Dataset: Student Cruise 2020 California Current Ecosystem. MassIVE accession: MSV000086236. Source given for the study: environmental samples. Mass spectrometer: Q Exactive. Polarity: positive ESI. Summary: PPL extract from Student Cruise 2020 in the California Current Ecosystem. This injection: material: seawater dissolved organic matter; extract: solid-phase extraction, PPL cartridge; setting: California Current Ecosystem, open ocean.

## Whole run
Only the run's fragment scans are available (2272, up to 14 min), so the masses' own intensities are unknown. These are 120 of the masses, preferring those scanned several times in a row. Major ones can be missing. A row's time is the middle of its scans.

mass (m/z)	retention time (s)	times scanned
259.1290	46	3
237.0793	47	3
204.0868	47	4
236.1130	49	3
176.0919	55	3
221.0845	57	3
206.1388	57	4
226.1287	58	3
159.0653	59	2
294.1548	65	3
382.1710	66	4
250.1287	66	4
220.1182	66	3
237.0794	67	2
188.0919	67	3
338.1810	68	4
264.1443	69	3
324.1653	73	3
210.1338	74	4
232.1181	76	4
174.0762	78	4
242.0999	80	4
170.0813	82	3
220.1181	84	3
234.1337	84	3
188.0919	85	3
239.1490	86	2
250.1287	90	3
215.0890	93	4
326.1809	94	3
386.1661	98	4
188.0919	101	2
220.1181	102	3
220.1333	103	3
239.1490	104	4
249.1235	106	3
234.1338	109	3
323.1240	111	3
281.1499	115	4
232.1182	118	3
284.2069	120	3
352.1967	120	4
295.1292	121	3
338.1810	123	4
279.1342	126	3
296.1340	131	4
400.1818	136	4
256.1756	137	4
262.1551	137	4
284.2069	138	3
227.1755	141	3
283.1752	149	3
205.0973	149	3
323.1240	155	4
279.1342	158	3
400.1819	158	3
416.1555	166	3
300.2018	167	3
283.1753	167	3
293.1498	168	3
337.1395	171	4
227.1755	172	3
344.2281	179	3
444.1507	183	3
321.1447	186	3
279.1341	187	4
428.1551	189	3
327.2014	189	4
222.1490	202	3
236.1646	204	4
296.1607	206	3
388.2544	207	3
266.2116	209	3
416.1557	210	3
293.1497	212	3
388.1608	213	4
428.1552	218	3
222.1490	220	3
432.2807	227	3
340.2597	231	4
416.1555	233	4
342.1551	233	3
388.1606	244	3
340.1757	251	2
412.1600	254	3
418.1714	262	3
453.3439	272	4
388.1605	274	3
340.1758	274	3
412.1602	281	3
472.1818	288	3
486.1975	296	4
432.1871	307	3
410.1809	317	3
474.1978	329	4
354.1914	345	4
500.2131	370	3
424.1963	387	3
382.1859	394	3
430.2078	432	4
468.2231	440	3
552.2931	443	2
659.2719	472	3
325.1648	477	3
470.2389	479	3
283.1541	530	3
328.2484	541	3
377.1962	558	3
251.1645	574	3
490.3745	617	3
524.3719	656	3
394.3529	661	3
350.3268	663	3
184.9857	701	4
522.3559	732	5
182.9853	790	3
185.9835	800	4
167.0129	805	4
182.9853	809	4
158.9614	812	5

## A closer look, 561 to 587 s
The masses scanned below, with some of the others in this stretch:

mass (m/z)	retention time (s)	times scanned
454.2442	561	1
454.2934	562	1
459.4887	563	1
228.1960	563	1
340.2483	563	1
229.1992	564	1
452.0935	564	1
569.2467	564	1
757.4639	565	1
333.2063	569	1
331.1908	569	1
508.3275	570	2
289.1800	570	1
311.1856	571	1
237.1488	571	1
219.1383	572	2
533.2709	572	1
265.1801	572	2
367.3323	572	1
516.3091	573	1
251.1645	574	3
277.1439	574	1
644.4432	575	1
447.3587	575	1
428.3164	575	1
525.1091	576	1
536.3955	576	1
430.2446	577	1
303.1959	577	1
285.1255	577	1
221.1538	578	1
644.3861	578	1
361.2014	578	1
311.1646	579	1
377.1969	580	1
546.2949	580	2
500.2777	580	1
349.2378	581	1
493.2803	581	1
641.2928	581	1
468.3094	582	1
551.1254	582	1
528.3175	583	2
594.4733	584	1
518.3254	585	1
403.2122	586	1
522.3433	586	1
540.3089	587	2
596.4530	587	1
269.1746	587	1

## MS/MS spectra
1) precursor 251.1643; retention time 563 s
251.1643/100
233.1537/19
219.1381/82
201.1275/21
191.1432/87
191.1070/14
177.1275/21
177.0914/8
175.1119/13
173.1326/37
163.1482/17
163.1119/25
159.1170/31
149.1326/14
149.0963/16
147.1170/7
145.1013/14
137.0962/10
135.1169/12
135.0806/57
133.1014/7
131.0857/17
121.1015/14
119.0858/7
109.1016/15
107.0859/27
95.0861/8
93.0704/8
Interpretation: Ion C15H23O3+, likely [M+H]+ of C15H22O3; structure open. Confidence 0.97.
Peaks:
93.0704 C7H9+ (loss of C8H14O3)
95.0861 C7H11+ (loss of C8H12O3)
107.0859 C8H11+ (loss of C7H12O3)
109.1016 C8H13+ (loss of C7H10O3)
119.0858 C9H11+ (loss of C6H12O3)
121.1015 C9H13+ (loss of C6H10O3)
131.0857 C10H11+ (loss of C5H12O3)
133.1014 C10H13+ (loss of C5H10O3)
135.0806 C9H11O+ (loss of C6H12O2)
135.1169 C10H15+ (loss of C5H8O3)
137.0962 C9H13O+ (loss of C6H10O2)
145.1013 C11H13+ (loss of C4H10O3)
147.1170 C11H15+ (loss of C4H8O3)
149.0963 C10H13O+ (loss of C5H10O2)
149.1326 C11H17+ (loss of C4H6O3)
159.1170 C12H15+ (loss of C3H8O3)
163.1119 C11H15O+ (loss of C4H8O2)
163.1482 C12H19+ (loss of C3H4O3)
173.1326 C13H17+ (loss of C2H6O3)
175.1119 C12H15O+ (loss of C3H8O2)
177.0914 C11H13O2+ (loss of C4H10O)
177.1275 C12H17O+ (loss of C3H6O2)
191.1070 C12H15O2+ (loss of C3H8O)
191.1432 C13H19O+ (loss of C2H4O2)
201.1275 C14H17O+
219.1381 C14H19O2+ (loss of CH4O)
233.1537 C15H21O2+ (loss of H2O)
251.1643 C15H23O3+ precursor

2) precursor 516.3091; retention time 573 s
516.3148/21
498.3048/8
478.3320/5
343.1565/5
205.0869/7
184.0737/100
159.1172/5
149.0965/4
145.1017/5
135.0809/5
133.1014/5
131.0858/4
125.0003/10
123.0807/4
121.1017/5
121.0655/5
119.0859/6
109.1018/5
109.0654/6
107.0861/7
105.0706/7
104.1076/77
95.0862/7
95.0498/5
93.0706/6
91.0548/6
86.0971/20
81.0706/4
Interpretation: Level 3: LPC 18:4 | C26H46NO7P | [M+H]+.
Peaks:
81.0706 C6H9+
86.0971 C5H12N+
91.0548 C7H7+
93.0706 C7H9+
95.0498 C6H7O+
95.0862 C7H11+
104.1076 C5H14NO+
105.0706 C8H9+
107.0861 C8H11+
109.0654 C7H9O+
109.1018 C8H13+
119.0859 C9H11+
121.0655 C8H9O+
121.1017 C9H13+
123.0807 C8H11O+
125.0003 C2H6O4P+
131.0858 C10H11+
133.1014 C10H13+
135.0809 C9H11O+
145.1017 C11H13+
149.0965 C10H13O+
159.1172 C12H15+
184.0737 C5H15NO4P+
205.0869 C12H13O3+
516.3148 C26H47NO7P+ precursor

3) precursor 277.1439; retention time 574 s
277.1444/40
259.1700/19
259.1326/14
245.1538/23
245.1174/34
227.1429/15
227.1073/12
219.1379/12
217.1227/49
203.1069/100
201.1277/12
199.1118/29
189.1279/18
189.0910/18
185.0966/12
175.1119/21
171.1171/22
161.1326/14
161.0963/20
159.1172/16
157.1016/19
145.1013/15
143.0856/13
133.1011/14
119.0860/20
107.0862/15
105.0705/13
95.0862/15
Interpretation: Ion formula C16H21O4+; adduct and structure open. Confidence 1.00.
Peaks:
95.0862 C7H11+ (loss of C9H10O4)
105.0705 C8H9+ (loss of C8H12O4)
107.0862 C8H11+ (loss of C8H10O4)
119.0860 C9H11+ (loss of C7H10O4)
133.1011 C10H13+ (loss of C6H8O4)
143.0856 C11H11+ (loss of C5H10O4)
145.1013 C11H13+ (loss of C5H8O4)
157.1016 C12H13+ (loss of C4H8O4)
159.1172 C12H15+ (loss of C4H6O4)
161.0963 C11H13O+ (loss of C5H8O3)
161.1326 C12H17+ (loss of C4H4O4)
171.1171 C13H15+ (loss of C3H6O4)
175.1119 C12H15O+ (loss of C4H6O3)
185.0966 C13H13O+ (loss of C3H8O3)
189.0910 C12H13O2+ (loss of C4H8O2)
189.1279 C13H17O+ (loss of C3H4O3)
199.1118 C14H15O+ (loss of C2H6O3)
201.1277 C14H17O+ (loss of C2H4O3)
203.1069 C13H15O2+ (loss of C3H6O2)
217.1227 C14H17O2+ (loss of C2H4O2)
227.1073 C15H15O2+
245.1174 C15H17O3+ (loss of CH4O)
277.1444 C16H21O4+ precursor

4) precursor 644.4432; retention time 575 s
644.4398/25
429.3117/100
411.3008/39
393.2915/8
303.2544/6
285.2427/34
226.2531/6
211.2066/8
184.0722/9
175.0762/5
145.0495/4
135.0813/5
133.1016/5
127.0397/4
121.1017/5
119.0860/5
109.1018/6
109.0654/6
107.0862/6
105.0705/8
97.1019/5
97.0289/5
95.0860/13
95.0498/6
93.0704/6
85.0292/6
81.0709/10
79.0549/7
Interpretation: Small ions: 133.1016 C10H13+, 121.1017 C9H13+, 109.1018 C8H13+, 109.0654 C7H9O+, 107.0862 C8H11+, 105.0705 C8H9+, 97.0289 C5H5O2+, 95.0860 C7H11+, 95.0498 C6H7O+, 93.0704 C7H9+, 85.0292 C4H5O2+, 79.0549 C6H7+.

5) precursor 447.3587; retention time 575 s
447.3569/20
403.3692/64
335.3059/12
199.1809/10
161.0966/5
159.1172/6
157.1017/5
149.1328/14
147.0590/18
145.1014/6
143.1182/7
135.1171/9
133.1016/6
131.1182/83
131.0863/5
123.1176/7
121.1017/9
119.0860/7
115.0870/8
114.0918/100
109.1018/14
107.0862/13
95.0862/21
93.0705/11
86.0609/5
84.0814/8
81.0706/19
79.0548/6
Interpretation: Ion C27H47N2O3+, likely [M+H]+ of C27H46N2O3; structure open. Confidence 0.97.
Peaks:
79.0548 C6H7+
81.0706 C6H9+
84.0814 C5H10N+
86.0609 C4H8NO+
93.0705 C7H9+
95.0862 C7H11+
107.0862 C8H11+
109.1018 C8H13+
114.0918 C6H12NO+
115.0870 C5H11N2O+
119.0860 C9H11+
121.1017 C9H13+
123.1176 C9H15+
131.0863 C10H11+
131.1182 C6H15N2O+
133.1016 C10H13+
135.1171 C10H15+
143.1182 C7H15N2O+
145.1014 C11H13+
149.1328 C11H17+
157.1017 C12H13+
159.1172 C12H15+
161.0966 C11H13O+
199.1809 C11H23N2O+
403.3692 C26H47N2O+ (loss of CO2)
447.3569 C27H47N2O3+ precursor

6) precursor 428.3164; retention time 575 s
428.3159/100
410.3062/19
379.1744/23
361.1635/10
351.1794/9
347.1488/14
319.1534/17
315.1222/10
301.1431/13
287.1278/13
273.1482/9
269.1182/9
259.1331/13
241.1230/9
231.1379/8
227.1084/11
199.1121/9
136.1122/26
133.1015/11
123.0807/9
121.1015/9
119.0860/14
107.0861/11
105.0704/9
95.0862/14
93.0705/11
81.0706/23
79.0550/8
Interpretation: Ion C27H42NO3+, likely [M+H]+ of C27H41NO3; structure open. Confidence 0.70.
Peaks:
79.0550 C6H7+
81.0706 C6H9+
93.0705 C7H9+
95.0862 C7H11+
105.0704 C8H9+
107.0861 C8H11+
119.0860 C9H11+
121.1015 C9H13+
123.0807 C8H11O+
133.1015 C10H13+
136.1122 C9H14N+
199.1121 C14H15O+
227.1084 C15H15O2+
241.1230 C16H17O2+ (loss of C11H25NO)
259.1331 C16H19O3+ (loss of C11H23N)
410.3062 C27H40NO2+ (loss of H2O)
428.3159 C27H42NO3+ precursor

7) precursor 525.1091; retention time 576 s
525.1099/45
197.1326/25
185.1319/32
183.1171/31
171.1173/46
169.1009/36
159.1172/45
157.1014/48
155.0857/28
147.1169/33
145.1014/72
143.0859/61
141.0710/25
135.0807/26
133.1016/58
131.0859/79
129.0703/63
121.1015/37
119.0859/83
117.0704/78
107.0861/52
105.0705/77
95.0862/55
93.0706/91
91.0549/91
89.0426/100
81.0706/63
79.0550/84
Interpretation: Small ions: 171.1173 C13H15+, 159.1172 C12H15+, 157.1014 C12H13+, 155.0857 C12H11+, 145.1014 C11H13+, 143.0859 C11H11+, 141.0710 C11H9+, 135.0807 C9H11O+, 133.1016 C10H13+, 131.0859 C10H11+, 129.0703 C10H9+, 121.1015 C9H13+, 119.0859 C9H11+, 117.0704 C9H9+, 107.0861 C8H11+, 105.0705 C8H9+, 95.0862 C7H11+, 93.0706 C7H9+, 91.0549 C7H7+, 81.0706 C6H9+, 79.0550 C6H7+. Possible markers: 91.0549 (benzyl or tropylium).

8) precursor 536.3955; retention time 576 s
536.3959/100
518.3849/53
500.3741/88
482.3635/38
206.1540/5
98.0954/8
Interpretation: Ion formula C31H54NO6+; adduct and structure open. Confidence 0.99.
Peaks:
206.1540 C13H20NO+
482.3635 C31H48NO3+ (loss of 3 H2O)
500.3741 C31H50NO4+ (loss of 2 H2O)
518.3849 C31H52NO5+ (loss of H2O)
536.3959 C31H54NO6+ precursor

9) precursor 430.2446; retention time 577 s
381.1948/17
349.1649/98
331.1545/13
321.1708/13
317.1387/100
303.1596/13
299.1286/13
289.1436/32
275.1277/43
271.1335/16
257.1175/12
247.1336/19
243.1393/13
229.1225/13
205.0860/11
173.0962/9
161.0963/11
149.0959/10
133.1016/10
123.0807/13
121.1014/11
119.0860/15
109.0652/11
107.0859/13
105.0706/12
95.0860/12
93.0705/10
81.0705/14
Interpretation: Ion C21H36NO8+, likely [M+NH4]+ of C21H32O8; structure open. Confidence 0.95.
Peaks:
81.0705 C6H9+
93.0705 C7H9+
95.0860 C7H11+
105.0706 C8H9+
107.0859 C8H11+
109.0652 C7H9O+
119.0860 C9H11+
121.1014 C9H13+
123.0807 C8H11O+
133.1016 C10H13+
149.0959 C10H13O+
161.0963 C11H13O+
173.0962 C12H13O+
205.0860 C12H13O3+
229.1225 C15H17O2+
299.1286 C18H19O4+
303.1596 C18H23O4+
317.1387 C18H21O5+
321.1708 C18H25O5+
331.1545 C19H23O5+

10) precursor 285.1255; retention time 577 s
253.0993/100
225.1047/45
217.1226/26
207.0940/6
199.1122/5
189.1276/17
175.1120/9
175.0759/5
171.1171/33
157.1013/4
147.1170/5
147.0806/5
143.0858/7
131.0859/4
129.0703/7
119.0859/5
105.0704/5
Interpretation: Ion formula probably C15H22ClO3+. Confidence 0.64.
Peaks:
105.0704 C8H9+ (loss of C7H13ClO3)
119.0859 C9H11+ (loss of C6H11ClO3)
129.0703 C10H9+
131.0859 C10H11+ (loss of C5H11ClO3)
143.0858 C11H11+
147.0806 C10H11O+ (loss of C5H11ClO2)
147.1170 C11H15+ (loss of C4H7ClO3)
157.1013 C12H13+
171.1171 C13H15+
175.1120 C12H15O+ (loss of C3H7ClO2)
189.1276 C13H17O+ (loss of C2H5ClO2)
199.1122 C14H15O+
207.0940 C13H16Cl+ (loss of C2H6O3)
217.1226 C14H17O2+
225.1047 C13H18ClO+ (loss of C2H4O2)
253.0993 C14H18ClO2+ (loss of CH4O)

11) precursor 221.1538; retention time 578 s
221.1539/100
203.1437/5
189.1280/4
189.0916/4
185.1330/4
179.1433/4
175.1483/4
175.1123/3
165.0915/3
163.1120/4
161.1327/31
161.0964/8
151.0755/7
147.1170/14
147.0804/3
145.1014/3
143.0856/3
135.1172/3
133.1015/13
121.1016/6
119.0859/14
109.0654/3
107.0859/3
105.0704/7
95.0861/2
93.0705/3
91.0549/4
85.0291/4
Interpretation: Ion formula C14H21O2+; adduct and structure open. Confidence 1.00.
Peaks:
85.0291 C4H5O2+ (loss of C10H16)
91.0549 C7H7+ (loss of C7H14O2)
93.0705 C7H9+ (loss of C7H12O2)
95.0861 C7H11+ (loss of C7H10O2)
105.0704 C8H9+ (loss of C6H12O2)
107.0859 C8H11+ (loss of C6H10O2)
109.0654 C7H9O+ (loss of C7H12O)
119.0859 C9H11+ (loss of C5H10O2)
121.1016 C9H13+ (loss of C5H8O2)
133.1015 C10H13+ (loss of C4H8O2)
135.1172 C10H15+ (loss of C4H6O2)
143.0856 C11H11+
145.1014 C11H13+ (loss of C3H8O2)
147.0804 C10H11O+ (loss of C4H10O)
147.1170 C11H15+ (loss of C3H6O2)
151.0755 C9H11O2+ (loss of C5H10)
161.0964 C11H13O+ (loss of C3H8O)
161.1327 C12H17+ (loss of C2H4O2)
163.1120 C11H15O+ (loss of C3H6O)
165.0915 C10H13O2+ (loss of C4H8)
175.1123 C12H15O+ (loss of C2H6O)
175.1483 C13H19+ (loss of CH2O2)
179.1433 C12H19O+ (loss of C2H2O)
185.1330 C14H17+ (loss of 2 H2O)
189.1280 C13H17O+ (loss of CH4O)
203.1437 C14H19O+ (loss of H2O)
221.1539 C14H21O2+ precursor

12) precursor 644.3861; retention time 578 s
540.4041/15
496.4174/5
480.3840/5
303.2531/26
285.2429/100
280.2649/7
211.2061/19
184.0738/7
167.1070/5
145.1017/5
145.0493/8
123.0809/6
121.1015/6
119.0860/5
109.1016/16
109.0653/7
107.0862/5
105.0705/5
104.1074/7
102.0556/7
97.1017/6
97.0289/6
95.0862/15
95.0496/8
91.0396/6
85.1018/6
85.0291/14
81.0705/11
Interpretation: Ion formula probably C29H58NO14+.
Peaks:
81.0705 C6H9+
85.0291 C4H5O2+
85.1018 C6H13+
91.0396 C3H7O3+
95.0496 C6H7O+
95.0862 C7H11+
97.0289 C5H5O2+
97.1017 C7H13+
105.0705 C8H9+
107.0862 C8H11+
109.0653 C7H9O+
109.1016 C8H13+
119.0860 C9H11+
121.1015 C9H13+
123.0809 C8H11O+
145.0493 C6H9O4+
145.1017 C11H13+
167.1070 C10H15O2+
211.2061 C14H27O+
280.2649 C18H34NO+
285.2429 C17H33O3+

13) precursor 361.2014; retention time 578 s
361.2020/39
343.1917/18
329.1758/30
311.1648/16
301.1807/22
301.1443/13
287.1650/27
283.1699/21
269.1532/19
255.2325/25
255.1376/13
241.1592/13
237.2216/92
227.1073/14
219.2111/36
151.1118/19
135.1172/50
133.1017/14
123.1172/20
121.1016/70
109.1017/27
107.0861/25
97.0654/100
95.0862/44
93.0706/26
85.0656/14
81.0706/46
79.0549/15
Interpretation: Ion formula C21H29O5+; adduct and structure open. Confidence 1.00.
Peaks:
79.0549 C6H7+
81.0706 C6H9+
85.0656 C5H9O+
93.0706 C7H9+
95.0862 C7H11+
97.0654 C6H9O+
107.0861 C8H11+
109.1017 C8H13+
121.1016 C9H13+
123.1172 C9H15+
133.1017 C10H13+
135.1172 C10H15+
151.1118 C10H15O+
227.1073 C15H15O2+ (loss of C6H14O3)
241.1592 C17H21O+ (loss of C4H8O4)
283.1699 C19H23O2+ (loss of C2H6O3)
287.1650 C18H23O3+ (loss of C3H6O2)
301.1443 C18H21O4+ (loss of C3H8O)
301.1807 C19H25O3+ (loss of C2H4O2)
311.1648 C20H23O3+
329.1758 C20H25O4+ (loss of CH4O)
343.1917 C21H27O4+ (loss of H2O)
361.2020 C21H29O5+ precursor

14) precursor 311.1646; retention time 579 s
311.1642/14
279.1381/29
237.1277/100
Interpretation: Ion formula C20H23O3+; adduct and structure open. Confidence 1.00.
Peaks:
237.1277 C17H17O+ (loss of C3H6O2)
311.1642 C20H23O3+ precursor

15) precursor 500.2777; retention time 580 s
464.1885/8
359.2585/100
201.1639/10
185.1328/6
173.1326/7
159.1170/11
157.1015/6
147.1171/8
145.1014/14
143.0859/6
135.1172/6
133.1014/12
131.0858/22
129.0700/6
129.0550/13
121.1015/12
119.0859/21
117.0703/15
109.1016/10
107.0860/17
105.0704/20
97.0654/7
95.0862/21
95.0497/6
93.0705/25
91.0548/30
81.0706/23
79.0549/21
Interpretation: Fragments are those of a lysophosphatidylethanolamine. Mass fits LPE 20:5, C25H42NO7P, as [M+H]+. Double-bond position and branching are not determined.
Peaks:
79.0549 C6H7+
81.0706 C6H9+
91.0548 C7H7+
93.0705 C7H9+
95.0497 C6H7O+
95.0862 C7H11+
97.0654 C6H9O+
105.0704 C8H9+
107.0860 C8H11+
109.1016 C8H13+
117.0703 C9H9+
119.0859 C9H11+
121.1015 C9H13+
129.0550 C6H9O3+
129.0700 C10H9+
131.0858 C10H11+
133.1014 C10H13+
135.1172 C10H15+
143.0859 C11H11+
145.1014 C11H13+
147.1171 C11H15+
157.1015 C12H13+
159.1170 C12H15+
173.1326 C13H17+
185.1328 C14H17+
201.1639 C15H21+

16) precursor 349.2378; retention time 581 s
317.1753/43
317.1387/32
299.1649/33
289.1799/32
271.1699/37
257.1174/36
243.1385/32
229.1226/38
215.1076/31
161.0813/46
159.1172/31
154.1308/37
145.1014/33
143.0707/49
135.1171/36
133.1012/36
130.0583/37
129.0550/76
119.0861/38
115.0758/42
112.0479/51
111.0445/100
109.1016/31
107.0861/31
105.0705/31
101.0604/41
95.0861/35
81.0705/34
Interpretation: Ion formula C21H33O4+; adduct and structure open. Confidence 0.99.
Candidates, with the chance of each:
17alpha,21-Dihydroxypregnenolone, CC12CCC(O)CC1=CCC1C2CCC2(C)C1CCC2(O)C(=O)CO as [M+H]+ (7%)
Cortolone, CC12CCC(O)CC1CCC1C2C(=O)CC2(C)C1CCC2(O)C(O)CO as [M+H-H2O]+ (4%)
5beta-dihydrocorticosterone, CC12CC(O)C3C(CCC4CC(=O)CCC43C)C1CCC2C(=O)CO as [M+H]+ (4%)
something else (85%)
Peaks:
81.0705 C6H9+
95.0861 C7H11+
101.0604 C5H9O2+
105.0705 C8H9+
107.0861 C8H11+
109.1016 C8H13+
111.0445 C6H7O2+
115.0758 C6H11O2+
119.0861 C9H11+
129.0550 C6H9O3+
133.1012 C10H13+
135.1171 C10H15+
143.0707 C7H11O3+
145.1014 C11H13+
159.1172 C12H15+ (loss of C9H18O4)
161.0813 C7H13O4+ (loss of C14H20)
271.1699 C18H23O2+

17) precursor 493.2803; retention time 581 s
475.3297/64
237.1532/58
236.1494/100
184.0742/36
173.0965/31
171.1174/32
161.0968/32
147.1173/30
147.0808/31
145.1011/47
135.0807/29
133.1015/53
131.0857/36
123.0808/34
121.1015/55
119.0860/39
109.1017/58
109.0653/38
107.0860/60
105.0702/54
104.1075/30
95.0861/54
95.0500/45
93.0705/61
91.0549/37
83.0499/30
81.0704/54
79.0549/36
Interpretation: Small ions: 171.1174 C13H15+, 147.1173 C11H15+, 147.0808 C10H11O+, 135.0807 C9H11O+, 133.1015 C10H13+, 131.0857 C10H11+, 123.0808 C8H11O+, 121.1015 C9H13+, 119.0860 C9H11+, 109.1017 C8H13+, 109.0653 C7H9O+, 107.0860 C8H11+, 105.0702 C8H9+, 104.1075 C5H14NO+, 95.0861 C7H11+, 95.0500 C6H7O+, 93.0705 C7H9+, 91.0549 C7H7+, 83.0499 C5H7O+, 81.0704 C6H9+, 79.0549 C6H7+. Possible markers: 104.1075 (choline), 91.0549 (benzyl or tropylium).

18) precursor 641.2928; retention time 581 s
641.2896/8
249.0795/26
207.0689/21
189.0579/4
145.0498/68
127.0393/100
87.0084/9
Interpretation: Small ions: 127.0393 C6H7O3+, 87.0084 C3H3O3+. Candidate ion formulas, none certain: C30H45N2O13+, score 0.16.

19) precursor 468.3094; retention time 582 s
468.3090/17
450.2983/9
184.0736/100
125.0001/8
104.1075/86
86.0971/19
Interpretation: Level 3: LPC 14:0 | C22H46NO7P | [M+H]+.
Peaks:
86.0971 C5H12N+
104.1075 C5H14NO+
125.0001 C2H6O4P+
184.0736 C5H15NO4P+
468.3090 C22H47NO7P+ precursor

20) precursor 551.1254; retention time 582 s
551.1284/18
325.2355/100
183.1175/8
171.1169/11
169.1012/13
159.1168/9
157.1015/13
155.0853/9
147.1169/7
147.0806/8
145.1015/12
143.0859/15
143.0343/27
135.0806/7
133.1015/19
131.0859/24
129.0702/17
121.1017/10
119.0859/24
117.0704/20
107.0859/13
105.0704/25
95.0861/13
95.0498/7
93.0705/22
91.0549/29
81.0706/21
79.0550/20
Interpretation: Small ions: 157.1015 C12H13+, 147.0806 C10H11O+, 145.1015 C11H13+, 143.0859 C11H11+, 143.0343 C6H7O4+, 135.0806 C9H11O+, 133.1015 C10H13+, 131.0859 C10H11+, 129.0702 C10H9+, 121.1017 C9H13+, 119.0859 C9H11+, 117.0704 C9H9+, 107.0859 C8H11+, 105.0704 C8H9+, 95.0861 C7H11+, 95.0498 C6H7O+, 93.0705 C7H9+, 91.0549 C7H7+, 81.0706 C6H9+, 79.0550 C6H7+. Possible markers: 91.0549 (benzyl or tropylium).

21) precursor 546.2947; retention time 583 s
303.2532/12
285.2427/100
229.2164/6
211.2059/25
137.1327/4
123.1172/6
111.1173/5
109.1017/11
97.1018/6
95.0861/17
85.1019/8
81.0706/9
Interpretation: A weak lead: SQMG 14:0, C23H44O11S, [M+NH4]+. Confidence 0.67.
Peaks:
81.0706 C6H9+
85.1019 C6H13+
95.0861 C7H11+
97.1018 C7H13+
109.1017 C8H13+
111.1173 C8H15+
123.1172 C9H15+
137.1327 C10H17+
211.2059 C14H27O+
229.2164 C14H29O2+
285.2427 C17H33O3+

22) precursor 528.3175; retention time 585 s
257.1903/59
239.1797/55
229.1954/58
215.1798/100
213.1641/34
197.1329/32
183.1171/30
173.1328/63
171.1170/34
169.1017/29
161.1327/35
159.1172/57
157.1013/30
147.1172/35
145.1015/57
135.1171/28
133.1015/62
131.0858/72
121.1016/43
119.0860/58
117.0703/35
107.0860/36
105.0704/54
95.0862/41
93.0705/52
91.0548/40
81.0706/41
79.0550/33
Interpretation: Ion formula probably C27H46NO9+. Confidence 0.60.
Peaks:
79.0550 C6H7+
81.0706 C6H9+
91.0548 C7H7+
93.0705 C7H9+
95.0862 C7H11+
105.0704 C8H9+
107.0860 C8H11+
117.0703 C9H9+
119.0860 C9H11+
121.1016 C9H13+
131.0858 C10H11+
133.1015 C10H13+
135.1171 C10H15+
145.1015 C11H13+
147.1172 C11H15+
157.1013 C12H13+
159.1172 C12H15+
161.1327 C12H17+
169.1017 C13H13+
171.1170 C13H15+
173.1328 C13H17+
183.1171 C14H15+
197.1329 C15H17+
213.1641 C16H21+
215.1798 C16H23+
229.1954 C17H25+
239.1797 C18H23+
257.1903 C18H25O+

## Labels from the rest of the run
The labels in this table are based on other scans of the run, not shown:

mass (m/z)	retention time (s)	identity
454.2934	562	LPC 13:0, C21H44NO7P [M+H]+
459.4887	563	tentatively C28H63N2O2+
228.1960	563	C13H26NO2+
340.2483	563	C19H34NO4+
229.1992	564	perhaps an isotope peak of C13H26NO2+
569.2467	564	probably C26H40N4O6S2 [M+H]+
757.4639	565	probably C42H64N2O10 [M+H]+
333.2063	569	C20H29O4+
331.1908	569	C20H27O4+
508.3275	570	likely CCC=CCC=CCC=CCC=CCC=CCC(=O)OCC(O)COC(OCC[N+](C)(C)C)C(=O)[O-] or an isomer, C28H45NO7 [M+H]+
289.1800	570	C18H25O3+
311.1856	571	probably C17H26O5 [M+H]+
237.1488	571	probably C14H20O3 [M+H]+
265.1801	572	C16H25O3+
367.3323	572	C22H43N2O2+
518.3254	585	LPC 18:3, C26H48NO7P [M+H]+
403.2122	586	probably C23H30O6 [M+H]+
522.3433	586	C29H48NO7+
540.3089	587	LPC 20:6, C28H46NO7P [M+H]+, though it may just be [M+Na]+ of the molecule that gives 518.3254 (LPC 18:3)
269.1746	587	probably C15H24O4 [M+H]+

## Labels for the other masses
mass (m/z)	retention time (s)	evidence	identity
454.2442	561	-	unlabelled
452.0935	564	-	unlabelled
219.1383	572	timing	probably [M+H-H2O]+ of the molecule that gives 237.1488 (C14H20O3)
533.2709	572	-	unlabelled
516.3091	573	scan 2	LPC 18:4, C26H46NO7P [M+H]+
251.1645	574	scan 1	probably C15H22O3 [M+H]+
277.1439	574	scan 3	C16H21O4+
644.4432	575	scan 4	unlabelled
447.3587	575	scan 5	probably C27H46N2O3 [M+H]+
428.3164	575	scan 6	probably C27H41NO3 [M+H]+
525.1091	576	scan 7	unlabelled
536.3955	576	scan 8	C31H54NO6+
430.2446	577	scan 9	probably C21H32O8 [M+NH4]+
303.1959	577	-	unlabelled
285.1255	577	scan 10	tentatively C15H22ClO3+
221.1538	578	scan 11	C14H21O2+
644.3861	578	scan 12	tentatively C29H58NO14+
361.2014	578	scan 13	C21H29O5+
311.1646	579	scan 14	C20H23O3+
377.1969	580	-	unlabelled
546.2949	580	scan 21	tentatively SQMG 14:0, C23H44O11S [M+NH4]+
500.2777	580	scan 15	LPE 20:5, C25H42NO7P [M+H]+
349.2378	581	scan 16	C21H33O4+
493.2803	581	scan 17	unlabelled
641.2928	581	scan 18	unlabelled
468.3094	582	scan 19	LPC 14:0, C22H46NO7P [M+H]+
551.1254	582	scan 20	unlabelled
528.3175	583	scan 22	tentatively C27H46NO9+
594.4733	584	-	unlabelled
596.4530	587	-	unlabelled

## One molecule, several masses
- At 571 s, 2 masses probably come from one molecule, C14H20O3: 237.1488 [M+H]+ and 219.1383 [M+H-H2O]+.